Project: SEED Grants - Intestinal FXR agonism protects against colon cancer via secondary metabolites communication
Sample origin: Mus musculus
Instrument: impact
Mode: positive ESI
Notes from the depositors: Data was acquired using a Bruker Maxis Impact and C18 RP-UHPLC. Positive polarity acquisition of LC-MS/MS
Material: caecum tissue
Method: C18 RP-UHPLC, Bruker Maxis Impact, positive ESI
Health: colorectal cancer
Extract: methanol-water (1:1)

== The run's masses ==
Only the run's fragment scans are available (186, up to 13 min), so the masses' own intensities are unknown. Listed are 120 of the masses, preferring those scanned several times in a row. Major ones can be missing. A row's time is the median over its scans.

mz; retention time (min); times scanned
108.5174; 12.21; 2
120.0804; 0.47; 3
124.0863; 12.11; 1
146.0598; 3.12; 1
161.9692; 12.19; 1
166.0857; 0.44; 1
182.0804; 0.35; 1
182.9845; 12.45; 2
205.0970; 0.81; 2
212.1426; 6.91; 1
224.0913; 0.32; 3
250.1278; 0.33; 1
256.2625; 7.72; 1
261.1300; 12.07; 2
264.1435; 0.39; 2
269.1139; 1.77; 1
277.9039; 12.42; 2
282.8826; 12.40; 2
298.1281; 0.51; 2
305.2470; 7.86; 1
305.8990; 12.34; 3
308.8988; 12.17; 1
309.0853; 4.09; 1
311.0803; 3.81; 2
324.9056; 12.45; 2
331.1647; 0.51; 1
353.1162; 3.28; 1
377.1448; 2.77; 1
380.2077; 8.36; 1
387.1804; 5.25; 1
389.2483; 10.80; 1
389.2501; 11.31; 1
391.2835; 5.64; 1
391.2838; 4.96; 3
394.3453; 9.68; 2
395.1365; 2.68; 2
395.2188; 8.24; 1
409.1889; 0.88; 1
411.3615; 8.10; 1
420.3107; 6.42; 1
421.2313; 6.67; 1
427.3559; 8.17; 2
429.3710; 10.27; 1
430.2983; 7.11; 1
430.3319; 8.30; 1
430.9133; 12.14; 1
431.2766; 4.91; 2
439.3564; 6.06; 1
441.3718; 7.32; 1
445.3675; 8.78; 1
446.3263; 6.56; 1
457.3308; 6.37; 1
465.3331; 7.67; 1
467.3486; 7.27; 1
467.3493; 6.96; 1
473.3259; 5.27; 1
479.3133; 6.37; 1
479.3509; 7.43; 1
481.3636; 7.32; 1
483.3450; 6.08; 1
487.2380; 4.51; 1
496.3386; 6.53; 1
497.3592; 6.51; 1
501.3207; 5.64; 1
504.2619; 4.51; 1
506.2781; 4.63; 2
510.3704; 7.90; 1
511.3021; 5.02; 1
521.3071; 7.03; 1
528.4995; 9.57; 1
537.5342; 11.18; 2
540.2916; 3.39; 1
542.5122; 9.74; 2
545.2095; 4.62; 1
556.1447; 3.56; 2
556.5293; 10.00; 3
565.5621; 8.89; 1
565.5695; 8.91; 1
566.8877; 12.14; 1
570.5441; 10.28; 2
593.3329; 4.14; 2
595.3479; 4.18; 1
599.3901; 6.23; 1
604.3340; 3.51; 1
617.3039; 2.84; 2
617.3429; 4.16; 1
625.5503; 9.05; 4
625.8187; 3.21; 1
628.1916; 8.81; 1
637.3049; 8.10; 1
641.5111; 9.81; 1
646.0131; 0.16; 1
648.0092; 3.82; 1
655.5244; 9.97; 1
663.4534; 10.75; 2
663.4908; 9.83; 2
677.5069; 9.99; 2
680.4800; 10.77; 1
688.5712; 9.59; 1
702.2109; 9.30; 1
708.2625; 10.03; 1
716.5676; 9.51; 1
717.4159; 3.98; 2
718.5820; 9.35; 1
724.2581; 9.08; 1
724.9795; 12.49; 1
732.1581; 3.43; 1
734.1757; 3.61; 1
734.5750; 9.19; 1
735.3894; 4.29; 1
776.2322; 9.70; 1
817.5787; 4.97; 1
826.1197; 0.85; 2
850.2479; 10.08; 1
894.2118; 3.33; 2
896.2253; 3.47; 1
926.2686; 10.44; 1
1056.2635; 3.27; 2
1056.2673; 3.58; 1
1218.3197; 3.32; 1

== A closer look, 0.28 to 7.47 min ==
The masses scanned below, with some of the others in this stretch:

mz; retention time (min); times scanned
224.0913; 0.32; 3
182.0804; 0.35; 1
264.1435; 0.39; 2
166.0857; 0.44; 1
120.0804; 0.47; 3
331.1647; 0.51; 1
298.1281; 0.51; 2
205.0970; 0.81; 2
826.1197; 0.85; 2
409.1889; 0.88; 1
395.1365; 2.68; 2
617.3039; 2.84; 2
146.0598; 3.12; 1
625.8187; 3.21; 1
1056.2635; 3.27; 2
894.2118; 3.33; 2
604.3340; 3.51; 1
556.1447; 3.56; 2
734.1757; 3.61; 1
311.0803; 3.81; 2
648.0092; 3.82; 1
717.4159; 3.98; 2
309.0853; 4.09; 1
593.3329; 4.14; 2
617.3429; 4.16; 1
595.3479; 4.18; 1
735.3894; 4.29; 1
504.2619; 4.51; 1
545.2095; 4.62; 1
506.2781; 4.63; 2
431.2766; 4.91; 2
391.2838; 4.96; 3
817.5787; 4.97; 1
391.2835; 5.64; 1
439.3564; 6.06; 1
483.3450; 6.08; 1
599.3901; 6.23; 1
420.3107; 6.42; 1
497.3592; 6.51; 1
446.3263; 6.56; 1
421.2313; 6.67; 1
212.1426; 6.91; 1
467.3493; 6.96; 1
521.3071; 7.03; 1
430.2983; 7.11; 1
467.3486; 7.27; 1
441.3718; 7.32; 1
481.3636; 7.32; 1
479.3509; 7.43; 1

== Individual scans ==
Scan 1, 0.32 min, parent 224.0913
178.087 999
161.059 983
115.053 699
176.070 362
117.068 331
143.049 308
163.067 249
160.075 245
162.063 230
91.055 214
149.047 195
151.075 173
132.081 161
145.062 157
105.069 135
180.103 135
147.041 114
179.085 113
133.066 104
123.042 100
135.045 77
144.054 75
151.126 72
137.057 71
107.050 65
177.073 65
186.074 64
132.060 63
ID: Ion C11H14NO4+, likely [M+H]+ of C11H13NO4; structure open. This scan alone may not settle the call.
Assigned peaks:
  105.069 = C8H9+
  115.053 = C9H7+
  132.081 = C9H10N+ (C2H4O4 lost)
  143.049 = C10H7O+
  149.047 = C8H7NO2+•
  151.075 = C9H11O2+ (C2H3NO2 lost)
  160.075 = C10H10NO+ (CH2O2 + H2O lost)
  161.059 = C10H9O2+ (CH5NO2 lost)
  176.070 = C10H10NO2+ (CH4O2 lost)

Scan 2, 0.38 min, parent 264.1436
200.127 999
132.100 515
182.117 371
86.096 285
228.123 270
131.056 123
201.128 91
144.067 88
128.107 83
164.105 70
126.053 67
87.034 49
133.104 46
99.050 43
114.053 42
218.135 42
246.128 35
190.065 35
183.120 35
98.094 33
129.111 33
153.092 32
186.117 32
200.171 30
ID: Tentative composition C11H22NO6+. This scan alone may not settle the call.
Assigned peaks:
  86.096 = C5H12N+
  114.053 = C5H8NO2+
  128.107 = C7H14NO+
  132.100 = C6H14NO2+
  164.105 = C10H14NO+
  182.117 = C10H16NO2+
  200.127 = C10H18NO3+ (CH2O2 + H2O lost)

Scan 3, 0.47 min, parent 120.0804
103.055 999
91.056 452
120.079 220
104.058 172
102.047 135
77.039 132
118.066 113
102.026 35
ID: Ion formula C8H10N+; adduct and structure open. This scan alone may not settle the call.
Assigned peaks:
  77.039 = C6H5+ (C2H5N lost)
  103.055 = C8H7+ (NH3 lost)
  120.079 = precursor

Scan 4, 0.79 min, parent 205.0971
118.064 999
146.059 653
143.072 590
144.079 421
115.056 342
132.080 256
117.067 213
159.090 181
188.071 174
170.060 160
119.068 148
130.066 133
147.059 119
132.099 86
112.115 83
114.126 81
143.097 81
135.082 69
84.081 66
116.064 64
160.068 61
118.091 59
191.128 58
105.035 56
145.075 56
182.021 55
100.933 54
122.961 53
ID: Ion formula C11H13N2O2+; adduct and structure open. This scan alone may not settle the call.
Assigned peaks:
  84.081 = C5H10N+
  118.064 = C8H8N+ (C3H5NO2 lost)
  130.066 = C9H8N+ (C2H5NO2 lost)
  132.080 = C9H10N+ (C2H3NO2 lost)
  143.072 = C10H9N+•
  144.079 = C10H10N+ (CH3NO2 lost)
  146.059 = C9H8NO+ (C2H5NO lost)
  159.090 = C10H11N2+ (CH2O2 lost)
  170.060 = C11H8NO+ (H2O + NH3 lost)
Structure candidates for C11H12N2O2 [M+H]+, most likely first:
  Tryptophan, NC(Cc1c[nH]c2ccccc12)C(=O)O: 0.19
  none of these: 0.81

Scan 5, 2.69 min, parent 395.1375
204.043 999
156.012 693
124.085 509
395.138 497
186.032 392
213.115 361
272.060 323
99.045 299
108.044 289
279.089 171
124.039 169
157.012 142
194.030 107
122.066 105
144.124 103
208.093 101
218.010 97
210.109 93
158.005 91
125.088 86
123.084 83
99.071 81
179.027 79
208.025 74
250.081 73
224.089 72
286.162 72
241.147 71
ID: Ion C17H23N4O5S+, likely [M+H]+ of C17H22N4O5S; structure open.
Assigned peaks:
  108.044 = C6H6NO+
  124.039 = C6H6NO2+
  156.012 = C6H6NO2S+
  157.012 = C6H5O5+
  179.027 = C8H7N2OS+
  186.032 = C6H8N3O2S+
  213.115 = C14H15NO+•
  218.010 = C7H8NO5S+
  250.081 = C11H12N3O4+
  272.060 = C14H12N2O2S+•
  279.089 = C12H15N4O2S+
  395.138 = precursor
Structure candidates for C17H22N4O5S [M+H]+, most likely first:
  Cc1cc(C)nc(NS(=O)(=O)c2ccc(NC3CC(O)C(CO)O3)cc2)n1 (in silico): 0.17
  none of these: 0.83

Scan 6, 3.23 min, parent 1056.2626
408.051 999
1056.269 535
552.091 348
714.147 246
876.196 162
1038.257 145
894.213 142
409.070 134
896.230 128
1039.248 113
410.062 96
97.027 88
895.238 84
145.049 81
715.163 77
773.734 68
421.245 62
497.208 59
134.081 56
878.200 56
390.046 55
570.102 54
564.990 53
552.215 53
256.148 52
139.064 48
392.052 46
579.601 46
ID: Mass differences fit C6H12O6 to 876.196. Low-mass fragments fit 134.081 C5H12NO3+. Formula: undetermined. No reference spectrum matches.

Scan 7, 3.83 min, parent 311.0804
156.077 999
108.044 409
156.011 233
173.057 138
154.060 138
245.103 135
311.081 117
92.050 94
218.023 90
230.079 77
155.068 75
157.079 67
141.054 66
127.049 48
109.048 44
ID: Likely Sulfadimethoxine, COc1cc(NS(=O)(=O)c2ccc(N)cc2)nc(OC)n1 (C12H14N4O4S, [M+H]+).
Assigned peaks:
  92.050 = C6H6N+
  108.044 = C6H6NO+
  127.049 = C5H7N2O2+
  141.054 = C7H9O3+
  154.060 = C6H8N3O2+
  156.011 = C6H6NO2S+
  156.077 = C6H10N3O2+
  173.057 = C9H7N3O+•
  245.103 = C12H13N4O2+ (H2O2S lost)
  311.081 = precursor
Structure candidates for C12H14N4O4S [M+H]+, most likely first:
  Sulfadimethoxine, COc1cc(NS(=O)(=O)c2ccc(N)cc2)nc(OC)n1: 0.79
  sulphamoprine, COc1cc(OC)nc(NS(=O)(=O)c2ccc(N)cc2)n1: 0.09
  Sulfadoxine, COc1ncnc(NS(=O)(=O)c2ccc(N)cc2)c1OC: 0.05
  none of these: 0.07

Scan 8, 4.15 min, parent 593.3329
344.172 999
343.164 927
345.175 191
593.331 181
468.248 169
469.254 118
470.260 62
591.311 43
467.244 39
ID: Ion C33H45N4O6+, likely [M+H]+ of C33H44N4O6; structure open.
Assigned peaks:
  343.164 = C19H23N2O4+
  344.172 = C19H24N2O4+•
  469.254 = C26H35N3O5+•
  593.331 = precursor
Structure candidates for C33H44N4O6 [M+H]+, most likely first:
  CCC1=C(C)C(=O)NC1CC1=NC(=Cc2[nH]c(CC3NC(=O)C(CC)C3C)c(C)c2CCC(=O)O)C(CCC(=O)O)=C1C (in silico): 0.12
  CCC=C(C)C(Cc1[nH]c(C=C2N=C(CC3NC(=O)C(C)=C3CC)C(C)=C2CCC(=O)O)c(CCC(=O)O)c1C)NC=O: 0.04
  none of these: 0.84

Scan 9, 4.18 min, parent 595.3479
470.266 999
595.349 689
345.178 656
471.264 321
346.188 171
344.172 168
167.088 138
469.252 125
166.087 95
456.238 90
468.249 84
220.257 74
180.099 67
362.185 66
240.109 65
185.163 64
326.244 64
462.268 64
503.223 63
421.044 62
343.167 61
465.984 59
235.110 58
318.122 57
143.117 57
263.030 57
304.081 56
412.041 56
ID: Tentative composition C33H47N4O6+.
Assigned peaks:
  143.117 = C7H15N2O+
  304.081 = C15H14NO6+
  318.122 = C19H16N3O2+
  343.167 = C24H23O2+
  344.172 = C19H24N2O4+•
  345.178 = C19H25N2O4+
  346.188 = C22H24N3O+
  362.185 = C22H24N3O2+
  456.238 = C26H34NO6+
  470.266 = C31H36NO3+
  595.349 = precursor

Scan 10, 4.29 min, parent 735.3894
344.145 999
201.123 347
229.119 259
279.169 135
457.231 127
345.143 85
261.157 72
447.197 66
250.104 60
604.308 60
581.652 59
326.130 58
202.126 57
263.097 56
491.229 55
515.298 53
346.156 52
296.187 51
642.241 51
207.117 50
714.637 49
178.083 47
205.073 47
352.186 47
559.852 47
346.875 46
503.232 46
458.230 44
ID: Ion C35H55N6O11+, likely [M+H]+ of C35H54N6O11; structure open. This scan alone may not settle the call.
Assigned peaks:
  201.123 = C9H17N2O3+
  229.119 = C11H13N6+
  263.097 = C8H15N4O6+
  279.169 = C15H23N2O3+
  352.186 = C17H26N3O5+
  457.231 = C25H33N2O6+
  503.232 = C21H35N4O10+
  515.298 = C30H43O7+

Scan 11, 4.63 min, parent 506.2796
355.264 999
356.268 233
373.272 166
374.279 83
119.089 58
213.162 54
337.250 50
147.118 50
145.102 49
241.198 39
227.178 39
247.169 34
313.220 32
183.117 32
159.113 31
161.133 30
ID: Ion C24H44NO8S+, likely [M+NH4]+ of C24H40O8S; structure open. Class: Steroids and steroid derivatives. This scan alone may not settle the call.
Assigned peaks:
  119.089 = C6H15S+
  213.162 = C16H21+
  355.264 = C21H39O2S+
Structure candidates for C24H40O8S [M+NH4]+, most likely first:
  Cholic acid 3-sulfate, CC(CCC(=O)O)C1CCC2C3C(O)CC4CC(OS(=O)(=O)O)CCC4(C)C3CC(O)C12C: 0.18
  CC(CCC(=O)OS(=O)(=O)O)C1CCC2C3C(O)CC4CC(O)CCC4(C)C3CC(O)C12C: 0.03
  none of these: 0.79

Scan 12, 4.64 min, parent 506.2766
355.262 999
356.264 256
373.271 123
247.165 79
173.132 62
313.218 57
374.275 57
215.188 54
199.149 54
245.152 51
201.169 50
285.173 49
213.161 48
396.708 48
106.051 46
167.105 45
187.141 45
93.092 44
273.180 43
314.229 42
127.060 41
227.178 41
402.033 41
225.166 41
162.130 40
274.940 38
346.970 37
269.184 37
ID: Ion formula C24H44NO8S+; adduct and structure open. This scan alone may not settle the call.

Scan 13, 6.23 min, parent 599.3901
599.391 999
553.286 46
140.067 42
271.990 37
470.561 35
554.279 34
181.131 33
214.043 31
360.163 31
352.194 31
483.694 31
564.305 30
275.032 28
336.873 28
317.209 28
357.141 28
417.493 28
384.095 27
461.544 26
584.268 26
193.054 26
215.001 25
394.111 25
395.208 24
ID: Ion formula C34H56NaO7+; adduct and structure open. This ion alone may not settle the call.

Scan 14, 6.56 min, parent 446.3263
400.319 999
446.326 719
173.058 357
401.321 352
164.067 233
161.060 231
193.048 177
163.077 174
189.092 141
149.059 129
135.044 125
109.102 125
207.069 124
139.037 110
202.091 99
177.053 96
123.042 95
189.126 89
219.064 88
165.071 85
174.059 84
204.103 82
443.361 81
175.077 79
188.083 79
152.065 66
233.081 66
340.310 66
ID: Ion formula C27H44NO4+; adduct and structure open. This scan alone may not settle the call.
Assigned peaks:
  135.044 = C8H7O2+
  149.059 = C9H9O2+
  161.060 = C10H9O2+
  177.053 = C10H9O3+
  193.048 = C10H9O4+
  219.064 = C12H11O4+
  400.319 = C26H42NO2+ (CH2O2 lost)
  446.326 = precursor

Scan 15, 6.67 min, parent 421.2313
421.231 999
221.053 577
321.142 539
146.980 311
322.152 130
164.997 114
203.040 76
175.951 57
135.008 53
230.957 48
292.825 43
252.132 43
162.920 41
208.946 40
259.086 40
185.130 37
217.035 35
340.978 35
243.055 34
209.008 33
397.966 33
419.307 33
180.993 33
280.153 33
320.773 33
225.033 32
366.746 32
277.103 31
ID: Tentatively Tri(butoxyethyl)phosphate, CCCCOCCOP(=O)(OCCOCCCC)OCCOCCCC (C18H39O7P, [M+Na]+).
Assigned peaks:
  221.053 = C6H15NaO5P+
  321.142 = C12H27NaO6P+
  421.231 = precursor
Structure candidates for C18H39O7P [M+Na]+, most likely first:
  Tri(butoxyethyl)phosphate, CCCCOCCOP(=O)(OCCOCCCC)OCCOCCCC: 0.63
  none of these: 0.37

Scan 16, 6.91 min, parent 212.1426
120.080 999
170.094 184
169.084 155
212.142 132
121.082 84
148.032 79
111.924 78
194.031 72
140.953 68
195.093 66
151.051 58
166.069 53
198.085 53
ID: Tentatively N-phenyl-4-propan-2-ylaniline, CC(C)c1ccc(Nc2ccccc2)cc1 (C15H17N, [M+H]+). Class: Benzene and substituted derivatives. This scan alone may not settle the call.
Assigned peaks:
  120.080 = C8H10N+ (C7H8 lost)
  212.142 = precursor
Structure candidates for C15H17N [M+H]+, most likely first:
  N-phenyl-4-propan-2-ylaniline, CC(C)c1ccc(Nc2ccccc2)cc1: 0.51
  none of these: 0.49

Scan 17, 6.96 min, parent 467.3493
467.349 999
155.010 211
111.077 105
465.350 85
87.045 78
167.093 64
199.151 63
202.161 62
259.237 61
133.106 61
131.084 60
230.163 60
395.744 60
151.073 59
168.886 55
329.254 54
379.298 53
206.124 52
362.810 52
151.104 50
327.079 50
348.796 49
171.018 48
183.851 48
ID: Tentative composition C29H48NaO3+. This ion alone may not settle the call.

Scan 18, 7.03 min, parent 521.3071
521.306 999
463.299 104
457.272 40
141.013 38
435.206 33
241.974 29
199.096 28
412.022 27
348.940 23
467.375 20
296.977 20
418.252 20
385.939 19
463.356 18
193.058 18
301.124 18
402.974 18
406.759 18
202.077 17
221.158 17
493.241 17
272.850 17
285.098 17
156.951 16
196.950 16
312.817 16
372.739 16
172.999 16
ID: Tentative composition C27H46NaO8+.

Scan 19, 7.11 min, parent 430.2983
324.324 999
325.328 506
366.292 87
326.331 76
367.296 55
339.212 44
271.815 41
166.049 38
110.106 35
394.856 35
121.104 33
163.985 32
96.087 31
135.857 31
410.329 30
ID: Ion C23H44NO4S+, likely [M+H]+ of C23H43NO4S; structure open. This scan alone may not settle the call.
Assigned peaks:
  324.324 = C21H42NO+

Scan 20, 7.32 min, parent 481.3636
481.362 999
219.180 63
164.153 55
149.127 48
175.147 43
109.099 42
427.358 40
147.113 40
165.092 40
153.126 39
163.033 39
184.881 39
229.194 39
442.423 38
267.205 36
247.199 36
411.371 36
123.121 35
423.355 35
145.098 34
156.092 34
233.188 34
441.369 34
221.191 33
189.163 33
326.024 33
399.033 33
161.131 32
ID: Ion formula C30H50NaO3+; adduct and structure open. This scan alone may not settle the call.

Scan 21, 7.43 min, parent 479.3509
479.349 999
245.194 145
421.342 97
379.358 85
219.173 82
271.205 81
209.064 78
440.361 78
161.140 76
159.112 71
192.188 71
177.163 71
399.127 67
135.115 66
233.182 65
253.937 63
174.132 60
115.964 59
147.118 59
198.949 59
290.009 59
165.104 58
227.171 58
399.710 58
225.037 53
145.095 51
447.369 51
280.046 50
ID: Tentative composition C30H48NaO3+. This scan alone may not settle the call.

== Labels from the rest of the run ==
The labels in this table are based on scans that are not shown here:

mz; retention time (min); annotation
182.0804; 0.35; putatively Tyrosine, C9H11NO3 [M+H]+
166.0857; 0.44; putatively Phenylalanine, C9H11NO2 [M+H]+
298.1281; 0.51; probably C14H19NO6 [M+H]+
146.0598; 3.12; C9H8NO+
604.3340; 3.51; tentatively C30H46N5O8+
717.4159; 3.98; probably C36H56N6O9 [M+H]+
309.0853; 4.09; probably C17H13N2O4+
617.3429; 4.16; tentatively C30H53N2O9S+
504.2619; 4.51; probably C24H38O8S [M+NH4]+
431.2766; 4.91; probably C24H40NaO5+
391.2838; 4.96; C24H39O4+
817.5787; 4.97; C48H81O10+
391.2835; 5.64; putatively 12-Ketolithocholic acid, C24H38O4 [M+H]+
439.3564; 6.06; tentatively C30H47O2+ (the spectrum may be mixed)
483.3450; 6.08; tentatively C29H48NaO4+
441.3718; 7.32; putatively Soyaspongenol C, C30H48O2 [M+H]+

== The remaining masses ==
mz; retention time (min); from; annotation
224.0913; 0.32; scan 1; probably C11H13NO4 [M+H]+
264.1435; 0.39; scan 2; tentatively C11H22NO6+
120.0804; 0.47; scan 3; probably C8H10N+
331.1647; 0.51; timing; probably [2M+H]+ of the molecule that gives 166.0857 (putatively Phenylalanine)
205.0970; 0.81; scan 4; probably C11H13N2O2+
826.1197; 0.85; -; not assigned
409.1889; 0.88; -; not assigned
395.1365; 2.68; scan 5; probably C17H22N4O5S [M+H]+
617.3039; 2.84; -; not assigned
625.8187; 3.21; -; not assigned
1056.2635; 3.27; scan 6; not assigned
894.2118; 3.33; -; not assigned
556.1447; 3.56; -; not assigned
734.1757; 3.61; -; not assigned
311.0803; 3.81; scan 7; likely Sulfadimethoxine, C12H14N4O4S [M+H]+, often an added standard
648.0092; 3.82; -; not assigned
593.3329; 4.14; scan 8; probably C33H44N4O6 [M+H]+
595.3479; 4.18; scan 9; tentatively C33H47N4O6+
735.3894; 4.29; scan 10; probably C35H54N6O11 [M+H]+
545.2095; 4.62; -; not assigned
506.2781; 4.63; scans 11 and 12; probably C24H40O8S [M+NH4]+
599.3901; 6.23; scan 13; probably C34H56NaO7+
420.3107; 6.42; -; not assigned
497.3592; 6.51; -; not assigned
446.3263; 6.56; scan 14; probably C27H44NO4+
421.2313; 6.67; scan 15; tentatively Tri(butoxyethyl)phosphate, C18H39O7P [M+Na]+, usually a lab contaminant
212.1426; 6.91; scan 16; tentatively N-phenyl-4-propan-2-ylaniline, C15H17N [M+H]+, usually a lab contaminant
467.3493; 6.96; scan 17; tentatively C29H48NaO3+
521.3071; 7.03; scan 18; tentatively C27H46NaO8+
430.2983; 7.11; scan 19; probably C23H43NO4S [M+H]+
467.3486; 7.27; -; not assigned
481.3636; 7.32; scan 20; probably C30H50NaO3+
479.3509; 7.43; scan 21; tentatively C30H48NaO3+

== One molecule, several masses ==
- At 0.44 min, 2 masses probably come from one molecule, putatively Phenylalanine (C9H11NO2): 166.0857 [M+H]+ and 331.1647 [2M+H]+.